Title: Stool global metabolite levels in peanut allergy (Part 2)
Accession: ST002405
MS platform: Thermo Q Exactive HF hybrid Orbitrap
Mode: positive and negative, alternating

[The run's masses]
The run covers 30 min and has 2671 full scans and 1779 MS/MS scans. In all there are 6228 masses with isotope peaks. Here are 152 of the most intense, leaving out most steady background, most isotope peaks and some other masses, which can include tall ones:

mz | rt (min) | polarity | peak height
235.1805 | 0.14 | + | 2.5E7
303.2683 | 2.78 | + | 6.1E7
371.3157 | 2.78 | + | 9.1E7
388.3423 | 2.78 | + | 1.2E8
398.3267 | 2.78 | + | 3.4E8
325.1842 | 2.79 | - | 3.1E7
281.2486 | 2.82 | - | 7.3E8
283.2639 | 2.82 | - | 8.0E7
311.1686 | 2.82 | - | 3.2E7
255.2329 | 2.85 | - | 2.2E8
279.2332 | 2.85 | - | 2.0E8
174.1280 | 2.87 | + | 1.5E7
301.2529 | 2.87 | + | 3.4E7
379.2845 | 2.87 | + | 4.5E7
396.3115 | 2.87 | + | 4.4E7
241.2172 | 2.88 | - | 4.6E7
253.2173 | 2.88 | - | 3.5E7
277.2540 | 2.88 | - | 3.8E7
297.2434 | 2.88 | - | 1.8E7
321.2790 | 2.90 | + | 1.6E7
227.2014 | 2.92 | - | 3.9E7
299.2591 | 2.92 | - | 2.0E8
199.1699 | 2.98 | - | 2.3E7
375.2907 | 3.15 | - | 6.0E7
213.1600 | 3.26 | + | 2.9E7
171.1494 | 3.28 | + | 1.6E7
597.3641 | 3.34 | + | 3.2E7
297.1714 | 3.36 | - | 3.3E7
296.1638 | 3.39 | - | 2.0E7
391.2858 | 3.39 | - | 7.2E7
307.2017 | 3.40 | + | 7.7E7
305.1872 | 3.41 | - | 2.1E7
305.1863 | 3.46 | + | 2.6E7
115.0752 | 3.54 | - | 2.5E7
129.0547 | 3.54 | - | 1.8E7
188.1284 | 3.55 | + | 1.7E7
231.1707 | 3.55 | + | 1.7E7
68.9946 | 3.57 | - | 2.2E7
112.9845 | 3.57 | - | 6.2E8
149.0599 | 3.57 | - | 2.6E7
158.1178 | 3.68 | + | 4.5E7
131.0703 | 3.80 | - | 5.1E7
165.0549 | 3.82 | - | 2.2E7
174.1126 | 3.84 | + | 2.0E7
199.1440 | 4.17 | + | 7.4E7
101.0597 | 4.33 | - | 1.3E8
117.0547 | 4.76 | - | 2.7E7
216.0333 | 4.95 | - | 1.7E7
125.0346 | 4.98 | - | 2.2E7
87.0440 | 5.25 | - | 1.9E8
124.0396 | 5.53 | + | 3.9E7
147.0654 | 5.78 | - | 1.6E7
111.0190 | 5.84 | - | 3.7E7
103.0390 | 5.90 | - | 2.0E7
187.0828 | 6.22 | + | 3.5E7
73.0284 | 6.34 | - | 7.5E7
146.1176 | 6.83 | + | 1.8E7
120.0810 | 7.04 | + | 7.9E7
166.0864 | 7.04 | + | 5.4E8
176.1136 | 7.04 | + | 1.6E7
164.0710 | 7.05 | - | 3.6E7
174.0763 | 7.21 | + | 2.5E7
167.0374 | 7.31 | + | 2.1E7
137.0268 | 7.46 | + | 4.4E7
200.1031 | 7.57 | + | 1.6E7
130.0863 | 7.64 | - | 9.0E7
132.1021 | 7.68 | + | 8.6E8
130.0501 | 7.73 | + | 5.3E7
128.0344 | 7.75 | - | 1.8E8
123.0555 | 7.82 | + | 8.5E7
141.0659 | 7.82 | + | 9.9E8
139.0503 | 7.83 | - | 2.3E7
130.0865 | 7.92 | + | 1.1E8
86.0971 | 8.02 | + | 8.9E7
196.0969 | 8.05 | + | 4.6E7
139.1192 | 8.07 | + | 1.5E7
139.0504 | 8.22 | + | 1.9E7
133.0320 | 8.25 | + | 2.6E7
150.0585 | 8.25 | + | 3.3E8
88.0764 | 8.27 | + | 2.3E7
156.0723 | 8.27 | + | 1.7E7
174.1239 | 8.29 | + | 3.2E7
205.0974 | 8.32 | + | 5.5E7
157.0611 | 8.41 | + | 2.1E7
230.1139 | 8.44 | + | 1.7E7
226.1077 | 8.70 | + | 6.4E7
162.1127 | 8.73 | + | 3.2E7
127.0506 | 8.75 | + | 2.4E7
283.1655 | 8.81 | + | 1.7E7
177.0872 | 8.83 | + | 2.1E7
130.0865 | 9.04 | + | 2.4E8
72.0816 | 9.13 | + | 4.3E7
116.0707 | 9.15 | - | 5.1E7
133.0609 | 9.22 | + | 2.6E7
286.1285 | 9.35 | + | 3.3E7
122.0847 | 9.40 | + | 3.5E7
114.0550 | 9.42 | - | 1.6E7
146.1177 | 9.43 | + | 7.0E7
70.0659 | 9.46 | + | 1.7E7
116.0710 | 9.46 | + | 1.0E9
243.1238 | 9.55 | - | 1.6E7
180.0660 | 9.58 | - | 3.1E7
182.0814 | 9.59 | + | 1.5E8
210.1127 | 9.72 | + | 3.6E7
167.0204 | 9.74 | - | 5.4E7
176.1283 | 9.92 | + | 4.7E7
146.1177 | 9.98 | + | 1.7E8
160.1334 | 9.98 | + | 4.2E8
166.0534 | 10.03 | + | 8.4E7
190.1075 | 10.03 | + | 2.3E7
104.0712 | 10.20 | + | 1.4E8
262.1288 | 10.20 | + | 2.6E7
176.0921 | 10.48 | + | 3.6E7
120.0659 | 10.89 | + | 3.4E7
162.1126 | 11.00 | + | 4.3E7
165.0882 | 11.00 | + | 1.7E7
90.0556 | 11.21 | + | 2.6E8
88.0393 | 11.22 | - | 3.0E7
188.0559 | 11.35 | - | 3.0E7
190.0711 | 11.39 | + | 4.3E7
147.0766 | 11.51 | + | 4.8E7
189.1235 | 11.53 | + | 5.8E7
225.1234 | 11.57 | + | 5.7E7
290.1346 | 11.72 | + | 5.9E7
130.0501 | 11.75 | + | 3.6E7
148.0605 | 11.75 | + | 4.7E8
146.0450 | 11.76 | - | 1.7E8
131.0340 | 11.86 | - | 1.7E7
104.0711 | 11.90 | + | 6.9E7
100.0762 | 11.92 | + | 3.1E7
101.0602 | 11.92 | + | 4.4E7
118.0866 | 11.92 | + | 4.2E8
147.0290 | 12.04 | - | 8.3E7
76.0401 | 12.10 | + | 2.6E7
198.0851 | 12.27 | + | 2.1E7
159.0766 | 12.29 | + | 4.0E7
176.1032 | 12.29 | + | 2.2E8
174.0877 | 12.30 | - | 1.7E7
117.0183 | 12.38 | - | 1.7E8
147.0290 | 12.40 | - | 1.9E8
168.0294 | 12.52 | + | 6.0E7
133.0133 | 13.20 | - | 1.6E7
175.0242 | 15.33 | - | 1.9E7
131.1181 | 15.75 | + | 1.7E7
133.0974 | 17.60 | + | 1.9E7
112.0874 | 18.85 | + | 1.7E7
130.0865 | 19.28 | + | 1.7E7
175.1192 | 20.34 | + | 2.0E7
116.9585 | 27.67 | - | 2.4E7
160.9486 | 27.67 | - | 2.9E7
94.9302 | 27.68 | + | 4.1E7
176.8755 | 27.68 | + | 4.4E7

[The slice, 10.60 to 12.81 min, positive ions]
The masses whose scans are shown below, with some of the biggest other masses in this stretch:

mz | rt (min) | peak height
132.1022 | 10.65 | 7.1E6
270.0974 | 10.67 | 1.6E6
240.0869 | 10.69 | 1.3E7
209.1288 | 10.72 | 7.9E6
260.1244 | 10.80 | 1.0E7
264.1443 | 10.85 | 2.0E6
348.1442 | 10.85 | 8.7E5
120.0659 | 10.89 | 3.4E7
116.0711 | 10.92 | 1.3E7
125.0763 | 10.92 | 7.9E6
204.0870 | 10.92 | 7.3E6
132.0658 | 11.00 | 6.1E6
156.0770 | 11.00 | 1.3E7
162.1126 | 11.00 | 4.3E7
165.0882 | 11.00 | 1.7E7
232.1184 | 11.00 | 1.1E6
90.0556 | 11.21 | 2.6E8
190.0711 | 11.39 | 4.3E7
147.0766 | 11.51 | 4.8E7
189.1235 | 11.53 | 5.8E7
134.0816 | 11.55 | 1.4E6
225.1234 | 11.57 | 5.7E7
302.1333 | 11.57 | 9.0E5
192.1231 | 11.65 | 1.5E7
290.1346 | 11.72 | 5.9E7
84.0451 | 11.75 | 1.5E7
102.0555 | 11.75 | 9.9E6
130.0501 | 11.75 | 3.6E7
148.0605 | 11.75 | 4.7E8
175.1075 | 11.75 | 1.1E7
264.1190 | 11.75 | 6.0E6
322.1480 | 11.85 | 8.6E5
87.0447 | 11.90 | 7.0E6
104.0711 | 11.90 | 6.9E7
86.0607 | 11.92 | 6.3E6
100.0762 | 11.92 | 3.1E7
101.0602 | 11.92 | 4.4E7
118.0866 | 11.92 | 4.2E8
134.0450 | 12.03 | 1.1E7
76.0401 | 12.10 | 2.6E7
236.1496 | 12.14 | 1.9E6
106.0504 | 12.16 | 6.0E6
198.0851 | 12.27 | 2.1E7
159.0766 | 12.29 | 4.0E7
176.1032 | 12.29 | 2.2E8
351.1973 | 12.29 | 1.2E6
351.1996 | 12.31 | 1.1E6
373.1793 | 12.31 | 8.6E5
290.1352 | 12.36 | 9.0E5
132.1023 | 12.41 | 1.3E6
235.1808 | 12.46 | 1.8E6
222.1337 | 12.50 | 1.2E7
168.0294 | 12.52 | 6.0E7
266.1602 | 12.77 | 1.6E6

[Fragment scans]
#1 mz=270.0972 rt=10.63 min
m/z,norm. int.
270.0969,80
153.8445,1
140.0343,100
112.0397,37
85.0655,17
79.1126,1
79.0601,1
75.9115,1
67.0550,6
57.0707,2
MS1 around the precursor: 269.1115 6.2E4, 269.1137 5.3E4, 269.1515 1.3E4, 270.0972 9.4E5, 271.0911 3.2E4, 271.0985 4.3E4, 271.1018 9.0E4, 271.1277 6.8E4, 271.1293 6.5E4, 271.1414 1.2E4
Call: Best ion formula, uncertain: C12H16NO6+.
Annotated peaks: 270.0969: C12H16NO6+ precursor; 140.0343: C6H6NO3+ (loss of C6H10O3); 112.0397: C5H6NO2+ (loss of C7H10O4); 85.0655: C5H9O+ (loss of C7H7NO5); 67.0550: C5H7+

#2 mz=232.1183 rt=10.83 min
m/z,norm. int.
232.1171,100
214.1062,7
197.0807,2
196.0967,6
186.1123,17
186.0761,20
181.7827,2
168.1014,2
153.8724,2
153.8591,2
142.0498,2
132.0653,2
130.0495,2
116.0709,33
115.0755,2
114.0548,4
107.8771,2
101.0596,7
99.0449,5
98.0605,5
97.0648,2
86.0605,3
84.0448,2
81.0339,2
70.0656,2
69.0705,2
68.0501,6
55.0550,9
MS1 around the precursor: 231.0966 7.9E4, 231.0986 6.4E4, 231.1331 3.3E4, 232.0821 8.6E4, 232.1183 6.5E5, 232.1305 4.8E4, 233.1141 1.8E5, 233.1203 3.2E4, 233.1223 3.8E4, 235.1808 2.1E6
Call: Ion C10H18NO5+, likely [M+H]+ of C10H17NO5; structure open.
Chance of each structure for C10H17NO5 [M+H]+: CC(C)C(C(=O)O)N1CC(O)CC1C(=O)O, p=17%; O=C(O)CCCCN1CC(O)CC1C(=O)O (in silico), p=5%; CC(C)(C)OC(=O)N1CC(O)CC1C(=O)O, p=3%; none of these, p=75%
Annotated peaks: 232.1171: C10H18NO5+ precursor; 197.0807: C10H13O4+ (loss of H2O + NH3); 196.0967: C10H14NO3+ (loss of 2 H2O); 186.1123: C9H16NO3+ (loss of CH2O2); 186.0761: C8H12NO4+ (loss of C2H6O); 168.1014: C9H14NO2+ (loss of CH2O2 + H2O); 142.0498: C6H8NO3+ (loss of C4H10O2); 132.0653: C5H10NO3+ (loss of C5H8O2); 130.0495: C5H8NO3+ (loss of C5H10O2); 116.0709: C5H10NO2+ (loss of C5H8O3); 115.0755: C6H11O2+ (loss of C4H7NO3); 114.0548: C5H8NO2+ (loss of C5H10O3); 101.0596: C5H9O2+ (loss of C5H9NO3); 99.0449: C5H7O2+ (loss of C5H11NO3); 98.0605: C5H8NO+ (loss of C5H10O4); 97.0648: C6H9O+ (loss of C4H9NO4); 86.0605: C4H8NO+ (loss of C6H10O4); 84.0448: C4H6NO+ (loss of C6H12O4); 81.0339: C5H5O+ (loss of C5H13NO4); 70.0656: C4H8N+ (loss of C6H10O5); 69.0705: C5H9+ (loss of C5H9NO5); 68.0501: C4H6N+ (loss of C6H12O5); 55.0550: C4H7+ (loss of C6H11NO5)

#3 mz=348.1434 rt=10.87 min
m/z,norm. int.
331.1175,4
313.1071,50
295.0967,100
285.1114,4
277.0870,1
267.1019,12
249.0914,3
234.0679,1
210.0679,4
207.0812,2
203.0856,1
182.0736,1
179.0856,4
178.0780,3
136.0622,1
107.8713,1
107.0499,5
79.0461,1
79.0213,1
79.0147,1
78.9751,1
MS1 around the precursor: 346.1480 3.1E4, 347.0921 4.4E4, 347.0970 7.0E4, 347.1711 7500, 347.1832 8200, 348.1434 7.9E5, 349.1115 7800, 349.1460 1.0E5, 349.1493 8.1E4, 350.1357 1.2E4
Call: Ion C18H22NO6+, likely [M+NH4]+ of C18H18O6; structure open.
Chance of each structure for C18H18O6 [M+NH4]+: O=C(O)CCc1ccc(O)c(-c2cc(CCC(=O)O)ccc2O)c1, p=9%; 2,2-bis(3-hydroxyphenyl)hexanedioic acid, O=C(O)CCCC(C(=O)O)(c1cccc(O)c1)c1cccc(O)c1, p=4%; O=C(O)CCc1cccc(O)c1-c1c(O)cccc1CCC(=O)O (in silico), p=3%; none of these, p=84%
Annotated peaks: 331.1175: C18H19O6+ (loss of NH3); 313.1071: C18H17O5+ (loss of H2O + NH3); 295.0967: C18H15O4+ (loss of 2 H2O + NH3); 285.1114: C17H17O4+ (loss of CH5NO2); 267.1019: C17H15O3+; 179.0856: C14H11+ (loss of C4H11NO6); 107.0499: C7H7O+

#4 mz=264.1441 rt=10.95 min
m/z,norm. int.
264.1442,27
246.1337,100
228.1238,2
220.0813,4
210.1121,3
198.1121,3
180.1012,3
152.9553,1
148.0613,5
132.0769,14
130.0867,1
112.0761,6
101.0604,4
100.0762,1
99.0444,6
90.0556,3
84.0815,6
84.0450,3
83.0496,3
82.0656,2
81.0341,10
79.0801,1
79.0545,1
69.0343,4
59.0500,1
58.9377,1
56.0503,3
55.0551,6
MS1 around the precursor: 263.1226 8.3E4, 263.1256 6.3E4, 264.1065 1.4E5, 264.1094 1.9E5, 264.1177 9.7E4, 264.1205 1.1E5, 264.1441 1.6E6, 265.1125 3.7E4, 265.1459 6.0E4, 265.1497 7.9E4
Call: Ion C11H22NO6+, likely [M+H]+ of C11H21NO6; structure open.
Annotated peaks: 264.1442: C11H22NO6+ precursor; 246.1337: C11H20NO5+ (loss of H2O); 220.0813: C8H14NO6+ (loss of C3H8); 148.0613: C5H10NO4+ (loss of C6H12O2); 112.0761: C6H10NO+ (loss of C5H12O5); 99.0444: C5H7O2+ (loss of C6H15NO4); 84.0815: C5H10N+ (loss of C6H12O6); 81.0341: C5H5O+; 69.0343: C4H5O+ (loss of C7H17NO5); 55.0551: C4H7+

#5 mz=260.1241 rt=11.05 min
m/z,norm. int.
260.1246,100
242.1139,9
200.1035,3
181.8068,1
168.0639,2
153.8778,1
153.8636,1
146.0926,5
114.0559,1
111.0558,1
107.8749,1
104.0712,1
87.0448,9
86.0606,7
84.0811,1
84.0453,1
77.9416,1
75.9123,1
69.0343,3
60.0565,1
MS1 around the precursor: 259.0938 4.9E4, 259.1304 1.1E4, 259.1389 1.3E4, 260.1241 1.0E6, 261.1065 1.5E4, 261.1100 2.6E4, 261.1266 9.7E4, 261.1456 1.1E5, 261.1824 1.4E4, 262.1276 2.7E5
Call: Ion C10H18N3O5+, likely [M+H]+ of C10H17N3O5; structure open.
Annotated peaks: 260.1246: C10H18N3O5+ precursor; 242.1139: C10H16N3O4+ (loss of H2O); 200.1035: C8H14N3O3+ (loss of C2H4O2); 146.0926: C5H12N3O2+ (loss of C5H6O3); 114.0559: C5H8NO2+ (loss of C5H10N2O3); 111.0558: C5H7N2O+ (loss of C5H11NO4); 104.0712: C4H10NO2+ (loss of C6H8N2O3); 87.0448: C4H7O2+ (loss of C6H11N3O3); 86.0606: C4H8NO+ (loss of C6H10N2O4); 84.0811: C5H10N+ (loss of C5H8N2O5); 84.0453: C4H6NO+ (loss of C6H12N2O4); 69.0343: C4H5O+ (loss of C6H13N3O4)

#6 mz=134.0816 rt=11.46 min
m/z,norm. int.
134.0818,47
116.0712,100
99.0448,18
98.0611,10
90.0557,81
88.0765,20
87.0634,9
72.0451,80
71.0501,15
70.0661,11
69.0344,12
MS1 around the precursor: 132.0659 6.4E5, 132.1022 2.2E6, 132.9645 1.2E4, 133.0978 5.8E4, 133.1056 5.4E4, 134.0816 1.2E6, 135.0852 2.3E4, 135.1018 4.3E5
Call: Ion C5H12NO3+, likely [M+H]+ of C5H11NO3; structure open.
Chance of each structure for C5H11NO3 [M+H]+: 3-amino-4,5-dihydroxypentanal, NC(CC=O)C(O)CO, p=26%; 3-amino-2,4-dihydroxypentanal, CC(O)C(N)C(O)C=O, p=15%; 2-amino-3-hydroxy-2-methylbutanoic acid, CC(O)C(C)(N)C(=O)O, p=15%; CC(O)C(O)C(N)C=O (in silico), p=3%; none of these, p=41%
Annotated peaks: 134.0818: C5H12NO3+ precursor; 116.0712: C5H10NO2+ (loss of H2O); 99.0448: C5H7O2+ (loss of H2O + NH3); 98.0611: C5H8NO+ (loss of 2 H2O); 90.0557: C3H8NO2+ (loss of C2H4O); 88.0765: C4H10NO+ (loss of CH2O2); 72.0451: C3H6NO+ (loss of C2H6O2); 71.0501: C4H7O+ (loss of CH5NO2); 70.0661: C4H8N+ (loss of CH2O2 + H2O); 69.0344: C4H5O+

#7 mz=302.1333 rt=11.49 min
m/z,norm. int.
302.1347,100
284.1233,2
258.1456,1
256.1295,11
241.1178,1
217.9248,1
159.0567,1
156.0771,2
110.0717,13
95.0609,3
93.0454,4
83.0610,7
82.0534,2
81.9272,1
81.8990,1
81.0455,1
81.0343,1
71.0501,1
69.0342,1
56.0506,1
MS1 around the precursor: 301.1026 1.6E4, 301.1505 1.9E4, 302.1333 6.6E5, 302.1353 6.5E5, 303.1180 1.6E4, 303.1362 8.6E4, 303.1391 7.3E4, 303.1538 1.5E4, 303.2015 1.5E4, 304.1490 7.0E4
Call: Ion C12H20N3O6+, likely [M+H]+ of C12H19N3O6; structure open.
Annotated peaks: 302.1347: C12H20N3O6+ precursor; 284.1233: C12H18N3O5+ (loss of H2O); 258.1456: C11H20N3O4+ (loss of CO2); 256.1295: C11H18N3O4+ (loss of CH2O2); 241.1178: C11H17N2O4+ (loss of CH3NO2); 156.0771: C6H10N3O2+ (loss of C6H10O4); 110.0717: C5H8N3+ (loss of C7H12O6); 95.0609: C5H7N2+; 93.0454: C5H5N2+; 83.0610: C4H7N2+; 81.0455: C4H5N2+; 71.0501: C4H7O+; 69.0342: C4H5O+

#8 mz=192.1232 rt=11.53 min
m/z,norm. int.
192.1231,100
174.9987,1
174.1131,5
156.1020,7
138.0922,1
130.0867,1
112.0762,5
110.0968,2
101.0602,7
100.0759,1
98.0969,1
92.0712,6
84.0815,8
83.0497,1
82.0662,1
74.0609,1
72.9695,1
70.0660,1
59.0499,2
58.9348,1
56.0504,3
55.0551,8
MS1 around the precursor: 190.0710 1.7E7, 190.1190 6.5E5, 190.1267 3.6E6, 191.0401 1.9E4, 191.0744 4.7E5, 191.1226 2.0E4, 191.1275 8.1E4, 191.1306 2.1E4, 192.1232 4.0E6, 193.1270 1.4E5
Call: Ion C8H18NO4+, likely [M+H]+ of C8H17NO4; structure open.
Chance of each structure for C8H17NO4 [M+H]+: 5-(2,3-dihydroxypropylamino)pentanoic acid, O=C(O)CCCCNCC(O)CO, p=45%; CC(NCCCCC(=O)O)C(O)O (in silico), p=5%; none of these, p=50%
Annotated peaks: 192.1231: C8H18NO4+ precursor; 174.1131: C8H16NO3+ (loss of H2O); 156.1020: C8H14NO2+ (loss of 2 H2O); 138.0922: C8H12NO+ (loss of 3 H2O); 130.0867: C6H12NO2+ (loss of C2H6O2); 112.0762: C6H10NO+; 110.0968: C7H12N+; 101.0602: C5H9O2+ (loss of C3H9NO2); 100.0759: C5H10NO+ (loss of C3H8O3); 98.0969: C6H12N+ (loss of C2H6O4); 92.0712: C3H10NO2+ (loss of C5H8O2); 84.0815: C5H10N+ (loss of C3H8O4); 83.0497: C5H7O+; 82.0662: C5H8N+; 74.0609: C3H8NO+ (loss of C5H10O3); 70.0660: C4H8N+ (loss of C4H10O4); 59.0499: C3H7O+ (loss of C5H11NO3); 56.0504: C3H6N+ (loss of C5H12O4); 55.0551: C4H7+ (loss of C4H11NO4)

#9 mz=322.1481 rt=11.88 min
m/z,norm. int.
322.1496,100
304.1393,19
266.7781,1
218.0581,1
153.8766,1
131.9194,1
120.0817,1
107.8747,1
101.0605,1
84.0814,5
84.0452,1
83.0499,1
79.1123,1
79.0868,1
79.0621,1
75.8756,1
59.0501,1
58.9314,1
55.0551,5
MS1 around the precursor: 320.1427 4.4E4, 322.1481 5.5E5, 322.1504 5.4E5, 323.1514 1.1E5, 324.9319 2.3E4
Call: Ion C13H24NO8+, likely [M+H]+ of C13H23NO8; structure open.
Annotated peaks: 322.1496: C13H24NO8+ precursor; 304.1393: C13H22NO7+ (loss of H2O); 101.0605: C5H9O2+; 84.0814: C5H10N+; 83.0499: C5H7O+; 55.0551: C4H7+

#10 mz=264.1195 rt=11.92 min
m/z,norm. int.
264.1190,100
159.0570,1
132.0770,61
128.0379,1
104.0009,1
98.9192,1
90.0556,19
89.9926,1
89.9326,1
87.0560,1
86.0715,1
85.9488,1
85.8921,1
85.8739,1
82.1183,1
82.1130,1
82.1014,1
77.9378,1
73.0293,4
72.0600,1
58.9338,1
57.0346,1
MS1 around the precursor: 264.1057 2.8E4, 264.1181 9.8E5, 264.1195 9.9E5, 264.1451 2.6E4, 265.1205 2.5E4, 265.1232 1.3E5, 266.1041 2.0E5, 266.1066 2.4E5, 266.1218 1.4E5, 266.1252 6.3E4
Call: Ion C9H18N3O6+, likely [M+H]+ of C9H17N3O6; structure open. Likely class: Carboxylic acids and derivatives.
Chance of each structure for C9H17N3O6 [M+H]+: Creatine riboside, CN(CC(=O)O)C(N)=NC1OC(CO)C(O)C1O, p=35%; CN(CC(=O)OC1OCC(O)C(O)C1O)C(=N)N (in silico), p=3%; none of these, p=62%
Annotated peaks: 264.1190: C9H18N3O6+ precursor; 132.0770: C4H10N3O2+ (loss of C5H8O4); 90.0556: C3H8NO2+ (loss of C6H10N2O4); 73.0293: C3H5O2+ (loss of C6H13N3O4)

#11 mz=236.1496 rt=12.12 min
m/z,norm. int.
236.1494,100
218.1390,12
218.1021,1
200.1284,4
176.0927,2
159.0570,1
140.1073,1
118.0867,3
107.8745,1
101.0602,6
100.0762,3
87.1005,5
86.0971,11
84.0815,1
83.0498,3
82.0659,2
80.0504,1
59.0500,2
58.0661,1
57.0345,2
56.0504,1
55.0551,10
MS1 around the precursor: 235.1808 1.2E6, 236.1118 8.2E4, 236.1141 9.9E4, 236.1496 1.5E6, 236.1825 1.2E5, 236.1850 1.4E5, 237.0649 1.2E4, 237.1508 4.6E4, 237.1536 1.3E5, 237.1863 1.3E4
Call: Best ion formula, uncertain: C10H22NO5+. This spectrum alone may not be enough to confirm it.
Annotated peaks: 236.1494: C10H22NO5+ precursor; 218.1390: C10H20NO4+ (loss of H2O); 200.1284: C10H18NO3+ (loss of 2 H2O); 176.0927: C7H14NO4+ (loss of C3H8O); 140.1073: C8H14NO+; 118.0867: C5H12NO2+ (loss of C5H10O3); 101.0602: C5H9O2+ (loss of C5H13NO3); 100.0762: C5H10NO+ (loss of C5H12O4); 86.0971: C5H12N+ (loss of C5H10O5); 84.0815: C5H10N+ (loss of C5H12O5); 83.0498: C5H7O+; 82.0659: C5H8N+; 80.0504: C5H6N+; 59.0500: C3H7O+ (loss of C7H15NO4); 58.0661: C3H8N+ (loss of C7H14O5); 57.0345: C3H5O+ (loss of C7H17NO4); 56.0504: C3H6N+ (loss of C7H16O5); 55.0551: C4H7+ (loss of C6H15NO5)

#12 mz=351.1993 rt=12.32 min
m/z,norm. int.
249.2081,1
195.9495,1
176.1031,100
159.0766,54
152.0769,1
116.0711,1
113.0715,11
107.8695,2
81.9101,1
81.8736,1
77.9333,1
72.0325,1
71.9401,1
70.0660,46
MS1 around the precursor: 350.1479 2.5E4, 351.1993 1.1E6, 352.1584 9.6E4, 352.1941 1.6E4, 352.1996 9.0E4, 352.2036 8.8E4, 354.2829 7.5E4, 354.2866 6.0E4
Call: Ion formula C12H27N6O6+; adduct and structure open. Likely class: Carboxylic acids and derivatives.
Annotated peaks: 176.1031: C6H14N3O3+ (loss of C6H13N3O3); 159.0766: C6H11N2O3+ (loss of C6H16N4O3); 113.0715: C5H9N2O+; 70.0660: C4H8N+

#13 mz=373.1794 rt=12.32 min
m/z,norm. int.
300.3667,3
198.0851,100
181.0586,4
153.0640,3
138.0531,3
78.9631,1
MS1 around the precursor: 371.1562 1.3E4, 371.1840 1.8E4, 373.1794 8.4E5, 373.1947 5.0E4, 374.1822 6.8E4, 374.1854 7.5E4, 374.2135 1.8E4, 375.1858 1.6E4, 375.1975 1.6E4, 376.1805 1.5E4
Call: Ion formula C12H26N6NaO6+; adduct and structure open. Likely class: Carboxylic acids and derivatives.
Annotated peaks: 198.0851: C6H13N3NaO3+ (loss of C6H13N3O3)

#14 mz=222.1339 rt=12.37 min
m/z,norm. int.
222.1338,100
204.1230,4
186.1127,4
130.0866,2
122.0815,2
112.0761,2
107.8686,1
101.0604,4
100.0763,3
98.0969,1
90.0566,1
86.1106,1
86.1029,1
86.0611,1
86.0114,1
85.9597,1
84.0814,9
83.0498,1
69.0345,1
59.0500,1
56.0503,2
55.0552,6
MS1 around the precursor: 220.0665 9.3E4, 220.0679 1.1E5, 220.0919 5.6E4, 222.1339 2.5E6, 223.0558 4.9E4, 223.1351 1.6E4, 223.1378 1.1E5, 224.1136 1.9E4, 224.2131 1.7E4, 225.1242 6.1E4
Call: Ion C9H20NO5+, likely [M+H]+ of C9H19NO5; structure open. Likely class: Hydroxy acids and derivatives.
Chance of each structure for C9H19NO5 [M+H]+: O=C(O)CCCCNCC(O)C(O)CO (in silico), p=21%; O=C(O)CCCCNC(CO)(CO)CO, p=3%; none of these, p=76%
Annotated peaks: 222.1338: C9H20NO5+ precursor; 204.1230: C9H18NO4+ (loss of H2O); 186.1127: C9H16NO3+ (loss of 2 H2O); 130.0866: C6H12NO2+ (loss of C3H8O3); 122.0815: C4H12NO3+ (loss of C5H8O2); 112.0761: C6H10NO+; 101.0604: C5H9O2+ (loss of C4H11NO3); 100.0763: C5H10NO+ (loss of C4H10O4); 98.0969: C6H12N+ (loss of C3H8O5); 86.0611: C4H8NO+ (loss of C5H12O4); 84.0814: C5H10N+ (loss of C4H10O5); 83.0498: C5H7O+; 69.0345: C4H5O+; 59.0500: C3H7O+ (loss of C6H13NO4); 56.0503: C3H6N+ (loss of C6H14O5); 55.0552: C4H7+ (loss of C5H13NO5)

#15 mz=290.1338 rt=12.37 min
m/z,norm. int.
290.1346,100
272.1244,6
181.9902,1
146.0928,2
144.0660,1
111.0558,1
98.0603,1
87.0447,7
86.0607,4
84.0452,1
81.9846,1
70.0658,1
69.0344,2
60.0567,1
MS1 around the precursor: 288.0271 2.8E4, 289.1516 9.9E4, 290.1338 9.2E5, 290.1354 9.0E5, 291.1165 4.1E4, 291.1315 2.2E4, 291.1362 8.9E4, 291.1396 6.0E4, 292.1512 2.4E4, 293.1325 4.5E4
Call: Ion formula C11H20N3O6+; adduct and structure open.
Annotated peaks: 290.1346: C11H20N3O6+ precursor; 272.1244: C11H18N3O5+ (loss of H2O); 146.0928: C5H12N3O2+ (loss of C6H8O4); 144.0660: C6H10NO3+ (loss of C5H10N2O3); 111.0558: C5H7N2O+ (loss of C6H13NO5); 98.0603: C5H8NO+ (loss of C6H12N2O5); 87.0447: C4H7O2+; 86.0607: C4H8NO+; 84.0452: C4H6NO+; 70.0658: C4H8N+; 69.0344: C4H5O+

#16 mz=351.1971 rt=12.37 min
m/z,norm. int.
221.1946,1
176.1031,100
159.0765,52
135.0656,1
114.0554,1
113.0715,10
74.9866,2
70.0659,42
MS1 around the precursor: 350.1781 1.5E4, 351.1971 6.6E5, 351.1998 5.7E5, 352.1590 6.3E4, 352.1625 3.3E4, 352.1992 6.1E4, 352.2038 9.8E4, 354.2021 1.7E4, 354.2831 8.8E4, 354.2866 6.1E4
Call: Ion formula C12H27N6O6+; adduct and structure open. Likely class: Carboxylic acids and derivatives.
Annotated peaks: 176.1031: C6H14N3O3+ (loss of C6H13N3O3); 159.0765: C6H11N2O3+ (loss of C6H16N4O3); 113.0715: C5H9N2O+; 70.0659: C4H8N+

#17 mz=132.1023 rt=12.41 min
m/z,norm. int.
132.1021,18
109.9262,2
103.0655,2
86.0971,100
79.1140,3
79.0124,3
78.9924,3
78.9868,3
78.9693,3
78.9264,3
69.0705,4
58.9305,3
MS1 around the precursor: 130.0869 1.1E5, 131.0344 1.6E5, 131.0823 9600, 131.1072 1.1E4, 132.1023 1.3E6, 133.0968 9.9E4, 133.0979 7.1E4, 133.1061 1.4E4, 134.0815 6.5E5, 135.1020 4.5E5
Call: Ion C6H14NO2+, likely [M+H]+ of C6H13NO2; structure open. Likely class: Carboxylic acids and derivatives.
Annotated peaks: 132.1021: C6H14NO2+ precursor; 86.0971: C5H12N+ (loss of CH2O2); 69.0705: C5H9+ (loss of CH5NO2)

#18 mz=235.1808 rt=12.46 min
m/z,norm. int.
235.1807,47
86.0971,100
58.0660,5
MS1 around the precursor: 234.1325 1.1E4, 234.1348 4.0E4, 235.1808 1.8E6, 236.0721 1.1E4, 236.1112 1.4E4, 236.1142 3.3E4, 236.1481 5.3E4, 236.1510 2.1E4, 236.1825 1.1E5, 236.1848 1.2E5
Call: Ion C14H23N2O+, likely [M+H]+ of C14H22N2O; structure open.
Annotated peaks: 235.1807: C14H23N2O+ precursor; 86.0971: C5H12N+ (loss of C9H11NO); 58.0660: C3H8N+ (loss of C11H15NO)

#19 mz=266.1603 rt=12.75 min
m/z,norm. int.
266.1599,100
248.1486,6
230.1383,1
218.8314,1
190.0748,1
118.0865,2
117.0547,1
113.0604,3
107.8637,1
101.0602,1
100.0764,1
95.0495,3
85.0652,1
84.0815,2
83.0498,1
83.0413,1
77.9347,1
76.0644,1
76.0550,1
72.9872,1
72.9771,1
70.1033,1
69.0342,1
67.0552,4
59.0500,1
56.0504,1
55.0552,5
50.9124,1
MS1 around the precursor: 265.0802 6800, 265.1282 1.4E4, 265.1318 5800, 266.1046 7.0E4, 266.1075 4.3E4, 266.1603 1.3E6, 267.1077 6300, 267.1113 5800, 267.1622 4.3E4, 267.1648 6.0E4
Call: Ion C11H24NO6+, likely [M+H]+ of C11H23NO6; structure open.
Annotated peaks: 266.1599: C11H24NO6+ precursor; 248.1486: C11H22NO5+ (loss of H2O); 230.1383: C11H20NO4+ (loss of 2 H2O); 118.0865: C5H12NO2+ (loss of C6H12O4); 117.0547: C5H9O3+ (loss of C6H15NO3); 113.0604: C6H9O2+; 101.0602: C5H9O2+ (loss of C6H15NO4); 100.0764: C5H10NO+ (loss of C6H14O5); 95.0495: C6H7O+; 85.0652: C5H9O+ (loss of C6H15NO5); 84.0815: C5H10N+ (loss of C6H14O6); 83.0498: C5H7O+; 69.0342: C4H5O+; 67.0552: C5H7+; 59.0500: C3H7O+; 56.0504: C3H6N+; 55.0552: C4H7+

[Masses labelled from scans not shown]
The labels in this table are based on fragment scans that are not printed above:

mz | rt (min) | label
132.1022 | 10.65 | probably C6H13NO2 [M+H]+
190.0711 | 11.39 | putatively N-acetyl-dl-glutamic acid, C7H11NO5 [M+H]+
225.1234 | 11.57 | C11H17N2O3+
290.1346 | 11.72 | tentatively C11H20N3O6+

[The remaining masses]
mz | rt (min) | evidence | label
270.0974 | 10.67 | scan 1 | tentatively C12H16NO6+
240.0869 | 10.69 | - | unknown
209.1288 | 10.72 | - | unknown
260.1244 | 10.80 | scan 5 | probably C10H17N3O5 [M+H]+
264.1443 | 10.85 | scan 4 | probably C11H21NO6 [M+H]+
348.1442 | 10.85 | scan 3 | probably C18H18O6 [M+NH4]+
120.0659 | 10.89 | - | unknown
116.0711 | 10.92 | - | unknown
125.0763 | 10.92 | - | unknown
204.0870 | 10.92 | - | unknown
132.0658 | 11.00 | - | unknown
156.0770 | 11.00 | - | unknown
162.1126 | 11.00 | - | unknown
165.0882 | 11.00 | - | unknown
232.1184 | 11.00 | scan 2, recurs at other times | probably C10H17NO5 [M+H]+ (perhaps background, or a peak's tail)
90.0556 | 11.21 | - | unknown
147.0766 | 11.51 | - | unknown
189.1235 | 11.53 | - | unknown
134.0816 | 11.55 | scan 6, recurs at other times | probably C5H11NO3 [M+H]+ (perhaps background, or a peak's tail)
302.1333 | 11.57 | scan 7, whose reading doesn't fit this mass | unknown
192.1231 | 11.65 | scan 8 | probably C8H17NO4 [M+H]+
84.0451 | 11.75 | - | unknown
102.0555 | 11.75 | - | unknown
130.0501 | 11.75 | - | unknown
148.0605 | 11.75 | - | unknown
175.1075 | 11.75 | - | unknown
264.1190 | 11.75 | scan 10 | probably C9H17N3O6 [M+H]+
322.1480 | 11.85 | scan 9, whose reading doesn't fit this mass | unknown
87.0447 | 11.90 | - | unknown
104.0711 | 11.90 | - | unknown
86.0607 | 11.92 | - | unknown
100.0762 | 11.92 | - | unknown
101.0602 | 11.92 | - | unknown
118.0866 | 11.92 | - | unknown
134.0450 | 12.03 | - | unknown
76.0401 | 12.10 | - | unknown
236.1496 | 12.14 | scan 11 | tentatively C10H22NO5+
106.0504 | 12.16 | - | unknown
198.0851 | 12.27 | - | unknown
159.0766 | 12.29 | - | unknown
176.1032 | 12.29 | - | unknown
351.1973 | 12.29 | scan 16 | C12H27N6O6+
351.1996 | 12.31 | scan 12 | C12H27N6O6+
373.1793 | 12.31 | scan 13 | C12H26N6NaO6+
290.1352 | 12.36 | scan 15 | C11H20N3O6+
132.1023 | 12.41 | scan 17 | probably C6H13NO2 [M+H]+
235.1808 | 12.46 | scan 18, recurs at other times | probably C14H22N2O [M+H]+ (perhaps background, or a peak's tail)
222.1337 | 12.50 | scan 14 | probably C9H19NO5 [M+H]+
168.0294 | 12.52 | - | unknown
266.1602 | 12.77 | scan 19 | probably C11H23NO6 [M+H]+